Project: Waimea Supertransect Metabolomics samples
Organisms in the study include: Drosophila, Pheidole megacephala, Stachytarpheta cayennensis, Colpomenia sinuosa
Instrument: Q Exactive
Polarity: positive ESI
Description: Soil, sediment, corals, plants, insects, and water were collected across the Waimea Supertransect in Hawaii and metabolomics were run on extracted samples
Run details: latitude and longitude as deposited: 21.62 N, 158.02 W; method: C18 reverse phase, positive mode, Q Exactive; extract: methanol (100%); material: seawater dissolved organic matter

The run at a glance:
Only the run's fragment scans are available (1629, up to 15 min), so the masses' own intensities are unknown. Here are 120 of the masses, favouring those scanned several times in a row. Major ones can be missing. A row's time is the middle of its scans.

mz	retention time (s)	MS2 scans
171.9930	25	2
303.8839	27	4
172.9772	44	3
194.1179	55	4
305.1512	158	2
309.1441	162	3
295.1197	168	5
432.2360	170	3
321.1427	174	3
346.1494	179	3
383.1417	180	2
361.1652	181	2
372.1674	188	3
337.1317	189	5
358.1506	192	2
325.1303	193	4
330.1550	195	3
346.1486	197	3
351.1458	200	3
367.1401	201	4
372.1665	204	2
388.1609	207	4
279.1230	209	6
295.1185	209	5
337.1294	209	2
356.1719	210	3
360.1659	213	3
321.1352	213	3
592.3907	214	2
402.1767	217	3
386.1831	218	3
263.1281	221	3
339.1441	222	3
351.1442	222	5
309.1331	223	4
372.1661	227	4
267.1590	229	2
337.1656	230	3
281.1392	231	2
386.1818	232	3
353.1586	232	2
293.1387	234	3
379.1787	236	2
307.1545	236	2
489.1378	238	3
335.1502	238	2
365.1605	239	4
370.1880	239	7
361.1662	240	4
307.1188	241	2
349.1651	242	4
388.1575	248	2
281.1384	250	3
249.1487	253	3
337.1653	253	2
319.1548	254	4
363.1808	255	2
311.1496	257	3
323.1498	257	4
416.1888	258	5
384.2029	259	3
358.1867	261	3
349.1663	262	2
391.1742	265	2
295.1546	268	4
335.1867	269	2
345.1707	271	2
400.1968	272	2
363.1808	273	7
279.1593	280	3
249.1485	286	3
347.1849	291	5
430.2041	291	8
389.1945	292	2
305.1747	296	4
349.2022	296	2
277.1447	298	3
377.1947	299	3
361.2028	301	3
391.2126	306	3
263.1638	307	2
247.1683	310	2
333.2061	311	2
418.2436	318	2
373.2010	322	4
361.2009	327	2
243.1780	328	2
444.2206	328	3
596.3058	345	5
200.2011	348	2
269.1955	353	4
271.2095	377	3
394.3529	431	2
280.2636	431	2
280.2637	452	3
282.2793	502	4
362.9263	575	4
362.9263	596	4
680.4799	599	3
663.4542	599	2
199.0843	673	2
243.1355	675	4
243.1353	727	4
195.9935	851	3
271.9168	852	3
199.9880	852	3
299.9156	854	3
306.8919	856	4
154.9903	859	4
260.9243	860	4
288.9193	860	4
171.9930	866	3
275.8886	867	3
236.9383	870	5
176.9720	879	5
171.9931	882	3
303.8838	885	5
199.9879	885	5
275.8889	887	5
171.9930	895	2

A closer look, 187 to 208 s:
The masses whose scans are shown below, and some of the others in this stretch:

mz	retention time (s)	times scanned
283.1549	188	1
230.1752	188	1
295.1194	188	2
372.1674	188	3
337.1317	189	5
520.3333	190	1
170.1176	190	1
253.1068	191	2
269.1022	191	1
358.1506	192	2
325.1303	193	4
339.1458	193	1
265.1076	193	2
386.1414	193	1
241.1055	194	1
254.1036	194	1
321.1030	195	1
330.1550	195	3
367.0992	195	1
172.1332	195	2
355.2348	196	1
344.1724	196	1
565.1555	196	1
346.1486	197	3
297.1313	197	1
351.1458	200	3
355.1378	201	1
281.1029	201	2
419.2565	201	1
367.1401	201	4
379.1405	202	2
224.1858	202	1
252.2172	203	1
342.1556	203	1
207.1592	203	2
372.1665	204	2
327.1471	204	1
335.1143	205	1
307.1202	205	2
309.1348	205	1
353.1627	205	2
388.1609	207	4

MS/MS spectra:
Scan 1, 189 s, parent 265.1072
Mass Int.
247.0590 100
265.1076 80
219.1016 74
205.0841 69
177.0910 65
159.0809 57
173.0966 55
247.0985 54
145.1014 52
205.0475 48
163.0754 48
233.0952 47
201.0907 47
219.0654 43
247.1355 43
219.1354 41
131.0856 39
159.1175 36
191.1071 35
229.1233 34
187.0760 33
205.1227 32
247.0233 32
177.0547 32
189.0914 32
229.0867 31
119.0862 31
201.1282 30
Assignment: Composition C14H17O5+; not identified further.
Peak assignments: 265.1076 precursor; 247.0985 C14H15O4+; 229.0867 C14H13O3+; 219.1016 C13H15O3+; 219.0654 C12H11O4+; 201.0907 C13H13O2+; 191.1071 C12H15O2+; 189.0914 C12H13O2+; 187.0760 C12H11O2+; 177.0910 C11H13O2+; 177.0547 C10H9O3+; 173.0966 C12H13O+; 163.0754 C10H11O2+; 159.1175 C12H15+; 159.0809 C11H11O+; 145.1014 C11H13+; 131.0856 C10H11+; 119.0862 C9H11+

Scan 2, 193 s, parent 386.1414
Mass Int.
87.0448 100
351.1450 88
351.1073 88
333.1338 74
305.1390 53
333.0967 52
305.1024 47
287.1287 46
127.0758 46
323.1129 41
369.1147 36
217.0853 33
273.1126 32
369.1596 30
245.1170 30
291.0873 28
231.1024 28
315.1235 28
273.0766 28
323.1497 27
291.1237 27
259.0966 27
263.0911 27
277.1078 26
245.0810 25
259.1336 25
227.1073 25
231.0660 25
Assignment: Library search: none. Formula: undetermined. By mass alone: 87.0448 C4H7O2+.

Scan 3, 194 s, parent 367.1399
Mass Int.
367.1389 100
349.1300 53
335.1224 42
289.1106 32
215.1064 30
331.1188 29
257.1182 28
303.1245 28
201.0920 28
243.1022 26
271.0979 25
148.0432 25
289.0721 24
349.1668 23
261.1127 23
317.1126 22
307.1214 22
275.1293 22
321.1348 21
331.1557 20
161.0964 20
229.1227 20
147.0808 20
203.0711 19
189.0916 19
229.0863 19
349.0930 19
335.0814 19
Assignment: C18H23O8+; most likely C18H22O8 as [M+H]+. No structure assigned.
Peak assignments: 367.1389 precursor; 349.1300 C18H21O7+; 331.1188 C18H19O6+; 321.1348 C17H21O6+; 303.1245 C17H19O5+; 289.0721 C15H13O6+; 275.1293 C16H19O4+; 271.0979 C16H15O4+; 261.1127 C15H17O4+; 257.1182 C16H17O3+; 243.1022 C15H15O3+; 229.1227 C15H17O2+; 229.0863 C14H13O3+; 215.1064 C14H15O2+; 203.0711 C12H11O3+; 201.0920 C13H13O2+; 189.0916 C12H13O2+; 161.0964 C11H13O+; 147.0808 C10H11O+

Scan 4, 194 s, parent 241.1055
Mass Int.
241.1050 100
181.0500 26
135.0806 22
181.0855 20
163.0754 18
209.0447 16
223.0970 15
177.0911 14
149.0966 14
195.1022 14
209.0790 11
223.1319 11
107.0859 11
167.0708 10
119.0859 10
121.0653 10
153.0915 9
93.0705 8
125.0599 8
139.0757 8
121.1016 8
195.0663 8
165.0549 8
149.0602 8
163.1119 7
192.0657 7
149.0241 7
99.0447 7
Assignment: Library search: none. Formula: undetermined. Precursor loses H2O to 223.0970, CH4O to 209.0790, C2H4O2 to 181.0855, CH2O2 + H2O to 177.0911. By mass alone: 121.1016 C9H13+, 119.0859 C9H11+, 107.0859 C8H11+, 99.0447 C5H7O2+.

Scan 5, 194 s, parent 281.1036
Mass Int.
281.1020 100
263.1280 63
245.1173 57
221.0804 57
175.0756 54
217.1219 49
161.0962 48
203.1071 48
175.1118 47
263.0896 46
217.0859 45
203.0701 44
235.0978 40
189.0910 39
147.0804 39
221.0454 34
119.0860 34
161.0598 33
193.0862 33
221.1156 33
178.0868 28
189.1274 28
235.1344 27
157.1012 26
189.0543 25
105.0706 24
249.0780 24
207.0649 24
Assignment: Composition C14H17O6+; not identified further.
Peak assignments: 281.1020 precursor; 249.0780 C13H13O5+; 235.0978 C13H15O4+; 221.0454 C11H9O5+; 217.0859 C13H13O3+; 207.0649 C11H11O4+; 203.1071 C13H15O2+; 203.0701 C12H11O3+; 193.0862 C11H13O3+; 189.0910 C12H13O2+; 175.1118 C12H15O+; 175.0756 C11H11O2+; 161.0962 C11H13O+; 161.0598 C10H9O2+; 157.1012 C12H13+; 147.0804 C10H11O+; 119.0860 C9H11+; 105.0706 C8H9+

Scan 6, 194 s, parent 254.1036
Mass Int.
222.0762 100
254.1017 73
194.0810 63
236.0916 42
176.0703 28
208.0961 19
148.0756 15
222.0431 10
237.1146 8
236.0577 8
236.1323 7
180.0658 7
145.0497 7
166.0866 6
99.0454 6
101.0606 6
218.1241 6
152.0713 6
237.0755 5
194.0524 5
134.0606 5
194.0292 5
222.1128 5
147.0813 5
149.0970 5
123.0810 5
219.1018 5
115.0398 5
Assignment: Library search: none. Formula candidates: C12H16NO5+, score 0.83. Top candidate: [M+H]+ of C12H15NO5. Assuming C12H16NO5+: fragments: 237.0755 C12H13O5+, 236.0916 C12H14NO4+, 222.0762 C11H12NO4+, 194.0810 C10H12NO3+, 180.0658 C9H10NO3+, 166.0866 C9H12NO2+, 152.0713 C8H10NO2+, 149.0970 C10H13O+, 148.0756 C9H10NO+, 147.0813 C10H11O+, 145.0497 C6H9O4+, 134.0606 C8H8NO+, 123.0810 C8H11O+, 115.0398 C5H7O3+, 101.0606 C5H9O2+, 99.0454 C5H7O2+.

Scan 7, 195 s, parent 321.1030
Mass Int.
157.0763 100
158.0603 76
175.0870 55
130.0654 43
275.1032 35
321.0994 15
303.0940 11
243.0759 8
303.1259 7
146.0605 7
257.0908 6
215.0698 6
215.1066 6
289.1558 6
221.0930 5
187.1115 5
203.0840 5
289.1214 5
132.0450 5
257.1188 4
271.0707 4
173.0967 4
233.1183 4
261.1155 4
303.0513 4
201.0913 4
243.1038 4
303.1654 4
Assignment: Reads as calcium adduct ion (CaC10H23N3O4S+).

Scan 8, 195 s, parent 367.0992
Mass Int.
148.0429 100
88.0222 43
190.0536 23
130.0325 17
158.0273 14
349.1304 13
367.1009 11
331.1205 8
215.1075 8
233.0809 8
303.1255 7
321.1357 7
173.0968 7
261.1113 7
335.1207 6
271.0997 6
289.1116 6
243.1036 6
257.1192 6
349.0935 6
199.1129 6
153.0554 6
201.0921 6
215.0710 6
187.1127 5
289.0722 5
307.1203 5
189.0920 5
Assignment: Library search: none. Formula candidates: C16H20ClN4O2S+, score 0.46. By mass alone: 153.0554 C8H9O3+.

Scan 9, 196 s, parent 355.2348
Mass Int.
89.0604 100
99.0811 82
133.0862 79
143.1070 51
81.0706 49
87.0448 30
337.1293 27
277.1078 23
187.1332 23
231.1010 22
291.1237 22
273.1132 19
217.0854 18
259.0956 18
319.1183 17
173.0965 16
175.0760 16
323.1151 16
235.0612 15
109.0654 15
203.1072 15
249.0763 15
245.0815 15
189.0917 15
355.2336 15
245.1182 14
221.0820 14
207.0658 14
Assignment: C16H35O8+; most likely C16H34O8 as [M+H]+. No structure assigned. A better scan would help confirm this.
Ranked candidates for C16H34O8 [M+H]+: CCC(CO)(COCCOCCO)COCCOCCOCCO (in silico) 0.11; something else 0.89
Peak assignments: 355.2336 precursor; 189.0917 C12H13O2+; 187.1332 C10H19O3+; 175.0760 C11H11O2+; 173.0965 C12H13O+; 143.1070 C8H15O2+; 133.0862 C6H13O3+; 109.0654 C7H9O+; 99.0811 C6H11O+; 89.0604 C4H9O2+; 87.0448 C4H7O2+; 81.0706 C6H9+

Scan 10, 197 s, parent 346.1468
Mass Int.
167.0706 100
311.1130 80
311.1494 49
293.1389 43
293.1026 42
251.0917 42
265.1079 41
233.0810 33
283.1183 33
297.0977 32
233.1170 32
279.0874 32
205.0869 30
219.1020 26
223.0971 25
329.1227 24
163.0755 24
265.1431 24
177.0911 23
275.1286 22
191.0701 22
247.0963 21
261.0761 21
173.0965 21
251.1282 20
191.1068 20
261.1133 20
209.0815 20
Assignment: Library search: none. Formula: undetermined. Precursor loses NH3 to 329.1227.

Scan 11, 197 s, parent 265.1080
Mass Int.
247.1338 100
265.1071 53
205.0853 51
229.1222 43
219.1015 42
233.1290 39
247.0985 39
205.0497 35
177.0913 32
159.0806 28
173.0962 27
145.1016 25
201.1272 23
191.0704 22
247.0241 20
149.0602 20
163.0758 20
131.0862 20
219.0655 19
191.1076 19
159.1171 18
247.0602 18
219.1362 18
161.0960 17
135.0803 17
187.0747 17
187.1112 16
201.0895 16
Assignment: Tentative composition C14H17O5+. A better scan would help confirm this.
Peak assignments: 265.1071 precursor; 247.0985 C14H15O4+; 219.1015 C13H15O3+; 219.0655 C12H11O4+; 205.0497 C11H9O4+; 191.1076 C12H15O2+; 191.0704 C11H11O3+; 177.0913 C11H13O2+; 173.0962 C12H13O+; 163.0758 C10H11O2+; 161.0960 C11H13O+; 159.1171 C12H15+; 159.0806 C11H11O+; 149.0602 C9H9O2+; 145.1016 C11H13+; 135.0803 C9H11O+; 131.0862 C10H11+

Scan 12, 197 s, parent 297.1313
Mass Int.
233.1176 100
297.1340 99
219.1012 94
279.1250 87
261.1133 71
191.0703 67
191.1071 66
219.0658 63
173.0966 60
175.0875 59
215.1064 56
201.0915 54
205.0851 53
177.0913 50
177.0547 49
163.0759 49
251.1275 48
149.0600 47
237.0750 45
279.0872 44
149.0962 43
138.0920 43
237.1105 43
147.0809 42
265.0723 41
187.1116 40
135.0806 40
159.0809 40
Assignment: C15H21O6+; most likely C15H20O6 as [M+H]+. No structure assigned.
Peak assignments: 297.1340 precursor; 279.1250 C15H19O5+; 261.1133 C15H17O4+; 251.1275 C14H19O4+; 233.1176 C14H17O3+; 219.0658 C12H11O4+; 215.1064 C14H15O2+; 201.0915 C13H13O2+; 191.1071 C12H15O2+; 191.0703 C11H11O3+; 187.1116 C13H15O+; 177.0913 C11H13O2+; 177.0547 C10H9O3+; 173.0966 C12H13O+; 163.0759 C10H11O2+; 159.0809 C11H11O+; 149.0962 C10H13O+; 149.0600 C9H9O2+; 147.0809 C10H11O+; 135.0806 C9H11O+

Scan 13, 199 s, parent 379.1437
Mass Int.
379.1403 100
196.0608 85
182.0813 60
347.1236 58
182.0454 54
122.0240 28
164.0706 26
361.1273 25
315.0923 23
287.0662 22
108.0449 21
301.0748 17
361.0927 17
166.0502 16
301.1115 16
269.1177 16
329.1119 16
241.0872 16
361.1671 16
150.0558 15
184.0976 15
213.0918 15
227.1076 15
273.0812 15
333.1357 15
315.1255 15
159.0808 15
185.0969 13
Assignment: Reads as calcium adduct ion (CaC15H30NO5Cl+).

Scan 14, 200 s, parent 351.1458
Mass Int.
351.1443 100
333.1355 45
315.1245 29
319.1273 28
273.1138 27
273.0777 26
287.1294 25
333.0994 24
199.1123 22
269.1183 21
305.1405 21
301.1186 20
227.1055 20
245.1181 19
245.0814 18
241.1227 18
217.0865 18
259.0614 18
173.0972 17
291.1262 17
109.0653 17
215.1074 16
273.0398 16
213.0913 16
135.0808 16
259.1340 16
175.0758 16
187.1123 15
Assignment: Tentative composition C18H23O7+.
Peak assignments: 351.1443 precursor; 333.1355 C18H21O6+; 315.1245 C18H19O5+; 305.1405 C17H21O5+; 287.1294 C17H19O4+; 273.1138 C16H17O4+; 273.0777 C15H13O5+; 269.1183 C17H17O3+; 259.1340 C16H19O3+; 245.1181 C15H17O3+; 245.0814 C14H13O4+; 241.1227 C16H17O2+; 217.0865 C13H13O3+; 215.1074 C14H15O2+; 213.0913 C14H13O2+; 199.1123 C14H15O+; 187.1123 C13H15O+; 175.0758 C11H11O2+; 173.0972 C12H13O+; 135.0808 C9H11O+; 109.0653 C7H9O+

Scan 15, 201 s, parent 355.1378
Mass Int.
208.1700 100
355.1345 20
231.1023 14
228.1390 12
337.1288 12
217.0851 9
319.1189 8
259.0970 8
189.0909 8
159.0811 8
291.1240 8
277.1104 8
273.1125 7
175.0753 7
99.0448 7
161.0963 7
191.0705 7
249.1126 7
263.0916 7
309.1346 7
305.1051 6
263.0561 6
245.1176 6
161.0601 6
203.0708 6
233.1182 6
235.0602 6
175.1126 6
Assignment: Tentative composition C17H23O8+. Another ion of the same compound would help confirm this. Some main peaks are unassigned, so the spectrum may be mixed.

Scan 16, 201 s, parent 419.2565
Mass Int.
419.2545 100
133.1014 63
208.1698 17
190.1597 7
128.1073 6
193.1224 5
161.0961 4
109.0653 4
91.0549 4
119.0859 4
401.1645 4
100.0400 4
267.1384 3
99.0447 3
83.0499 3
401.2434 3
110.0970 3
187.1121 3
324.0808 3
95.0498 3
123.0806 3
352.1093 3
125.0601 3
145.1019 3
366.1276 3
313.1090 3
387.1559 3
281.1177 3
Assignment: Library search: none. Formula candidates: C23H35N2O5+, score 0.24. By mass alone: 133.1014 C10H13+, 119.0859 C9H11+, 100.0400 C4H6NO2+, 99.0447 C5H7O2+, 91.0549 C7H7+, 83.0499 C5H7O+.

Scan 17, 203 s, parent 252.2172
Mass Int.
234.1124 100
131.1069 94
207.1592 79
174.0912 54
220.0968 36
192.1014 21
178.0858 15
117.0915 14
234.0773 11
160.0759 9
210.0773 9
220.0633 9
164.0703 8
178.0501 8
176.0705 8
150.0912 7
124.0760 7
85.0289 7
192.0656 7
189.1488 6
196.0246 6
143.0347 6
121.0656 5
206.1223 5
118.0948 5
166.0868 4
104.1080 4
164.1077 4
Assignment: Tentative composition C12H30NO4+. A better scan would help confirm this.

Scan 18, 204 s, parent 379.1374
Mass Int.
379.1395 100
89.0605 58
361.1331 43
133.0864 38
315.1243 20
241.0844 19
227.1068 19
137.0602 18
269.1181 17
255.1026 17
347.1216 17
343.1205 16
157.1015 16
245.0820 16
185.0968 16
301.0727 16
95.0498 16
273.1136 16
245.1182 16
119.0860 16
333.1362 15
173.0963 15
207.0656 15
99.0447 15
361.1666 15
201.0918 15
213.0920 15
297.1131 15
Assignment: C19H23O8+; most likely C19H22O8 as [M+H]+. No structure assigned. A better scan would help confirm this.
Peak assignments: 379.1395 precursor; 343.1205 C19H19O6+; 333.1362 C18H21O6+; 315.1243 C18H19O5+; 301.0727 C16H13O6+; 297.1131 C18H17O4+; 273.1136 C16H17O4+; 269.1181 C17H17O3+; 255.1026 C16H15O3+; 245.1182 C15H17O3+; 245.0820 C14H13O4+; 227.1068 C15H15O2+; 213.0920 C14H13O2+; 207.0656 C11H11O4+; 201.0918 C13H13O2+; 185.0968 C13H13O+; 173.0963 C12H13O+; 157.1015 C12H13+; 137.0602 C8H9O2+; 133.0864 C6H13O3+; 119.0860 C9H11+; 99.0447 C5H7O2+; 95.0498 C6H7O+; 89.0605 C4H9O2+

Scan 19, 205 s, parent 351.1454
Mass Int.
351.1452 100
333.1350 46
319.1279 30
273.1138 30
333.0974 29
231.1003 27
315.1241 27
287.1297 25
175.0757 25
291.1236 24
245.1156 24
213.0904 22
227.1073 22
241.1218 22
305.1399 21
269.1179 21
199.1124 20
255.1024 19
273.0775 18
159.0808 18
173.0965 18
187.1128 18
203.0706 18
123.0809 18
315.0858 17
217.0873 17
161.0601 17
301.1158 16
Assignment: C18H23O7+; most likely C18H22O7 as [M+H]+. No structure assigned. A better scan would help confirm this.
Ranked candidates for C18H22O7 [M+H]+: CCc1oc(=O)cc2c1CC1OC(=O)C3(C)C(O)C(O)C(O)C2(C)C13 0.06; CC(C)c1oc(=O)cc2c1C(O)C1OC(=O)C3CC(O)C(O)C2(C)C31 0.05; CC1C(=O)OC2CC34C5CC(C(C)(C)C)C3C(=O)OC4(C(=O)O5)C21O 0.03; something else 0.86
Peak assignments: 351.1452 precursor; 333.1350 C18H21O6+; 315.1241 C18H19O5+; 305.1399 C17H21O5+; 291.1236 C16H19O5+; 287.1297 C17H19O4+; 273.1138 C16H17O4+; 273.0775 C15H13O5+; 269.1179 C17H17O3+; 255.1024 C16H15O3+; 227.1073 C15H15O2+; 217.0873 C13H13O3+; 203.0706 C12H11O3+; 199.1124 C14H15O+; 187.1128 C13H15O+; 175.0757 C11H11O2+; 173.0965 C12H13O+; 161.0601 C10H9O2+; 159.0808 C11H11O+; 123.0809 C8H11O+

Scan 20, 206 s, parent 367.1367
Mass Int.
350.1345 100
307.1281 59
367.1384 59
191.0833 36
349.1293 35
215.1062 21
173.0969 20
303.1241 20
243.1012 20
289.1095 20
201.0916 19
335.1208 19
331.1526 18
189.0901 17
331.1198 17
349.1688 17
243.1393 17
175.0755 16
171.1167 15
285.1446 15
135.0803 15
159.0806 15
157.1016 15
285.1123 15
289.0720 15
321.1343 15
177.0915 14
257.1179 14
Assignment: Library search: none. Formula: undetermined. By mass alone: 157.1016 C12H13+.

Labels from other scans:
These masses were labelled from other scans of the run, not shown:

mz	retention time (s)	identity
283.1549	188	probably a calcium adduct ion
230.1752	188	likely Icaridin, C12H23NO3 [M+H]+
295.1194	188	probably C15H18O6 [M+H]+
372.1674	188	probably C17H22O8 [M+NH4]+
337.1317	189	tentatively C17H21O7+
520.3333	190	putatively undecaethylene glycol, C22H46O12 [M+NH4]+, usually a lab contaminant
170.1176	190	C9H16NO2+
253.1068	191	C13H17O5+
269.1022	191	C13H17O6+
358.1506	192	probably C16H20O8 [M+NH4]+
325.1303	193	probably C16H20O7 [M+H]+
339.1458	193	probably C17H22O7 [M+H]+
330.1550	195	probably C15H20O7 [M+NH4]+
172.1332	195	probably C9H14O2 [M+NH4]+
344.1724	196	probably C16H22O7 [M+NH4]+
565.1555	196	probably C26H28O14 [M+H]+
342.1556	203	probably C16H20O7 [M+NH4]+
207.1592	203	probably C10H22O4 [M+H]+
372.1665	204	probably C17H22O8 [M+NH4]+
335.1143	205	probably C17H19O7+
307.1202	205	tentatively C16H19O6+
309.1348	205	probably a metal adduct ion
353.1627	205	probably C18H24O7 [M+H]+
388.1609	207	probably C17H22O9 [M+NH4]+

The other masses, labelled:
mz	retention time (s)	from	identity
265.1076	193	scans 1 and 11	C14H17O5+
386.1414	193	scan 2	unassigned
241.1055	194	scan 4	unassigned
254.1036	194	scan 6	unassigned
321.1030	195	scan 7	probably a calcium adduct ion
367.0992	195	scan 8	unassigned
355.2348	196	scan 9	probably C16H34O8 [M+H]+
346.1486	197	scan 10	unassigned
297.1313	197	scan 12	probably C15H20O6 [M+H]+
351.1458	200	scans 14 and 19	probably C18H22O7 [M+H]+
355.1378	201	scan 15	tentatively C17H23O8+ (the spectrum may be mixed)
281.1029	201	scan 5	C14H17O6+
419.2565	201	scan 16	unassigned
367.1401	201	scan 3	probably C18H22O8 [M+H]+
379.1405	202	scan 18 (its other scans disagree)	probably C19H22O8 [M+H]+
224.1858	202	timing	probably [M+NH4]+ of the molecule that gives 207.1592 (C10H22O4)
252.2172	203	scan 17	tentatively C12H30NO4+
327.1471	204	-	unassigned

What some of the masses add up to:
- At 203 s, 2 masses probably come from one molecule, C10H22O4: 207.1592 [M+H]+ and 224.1858 [M+NH4]+.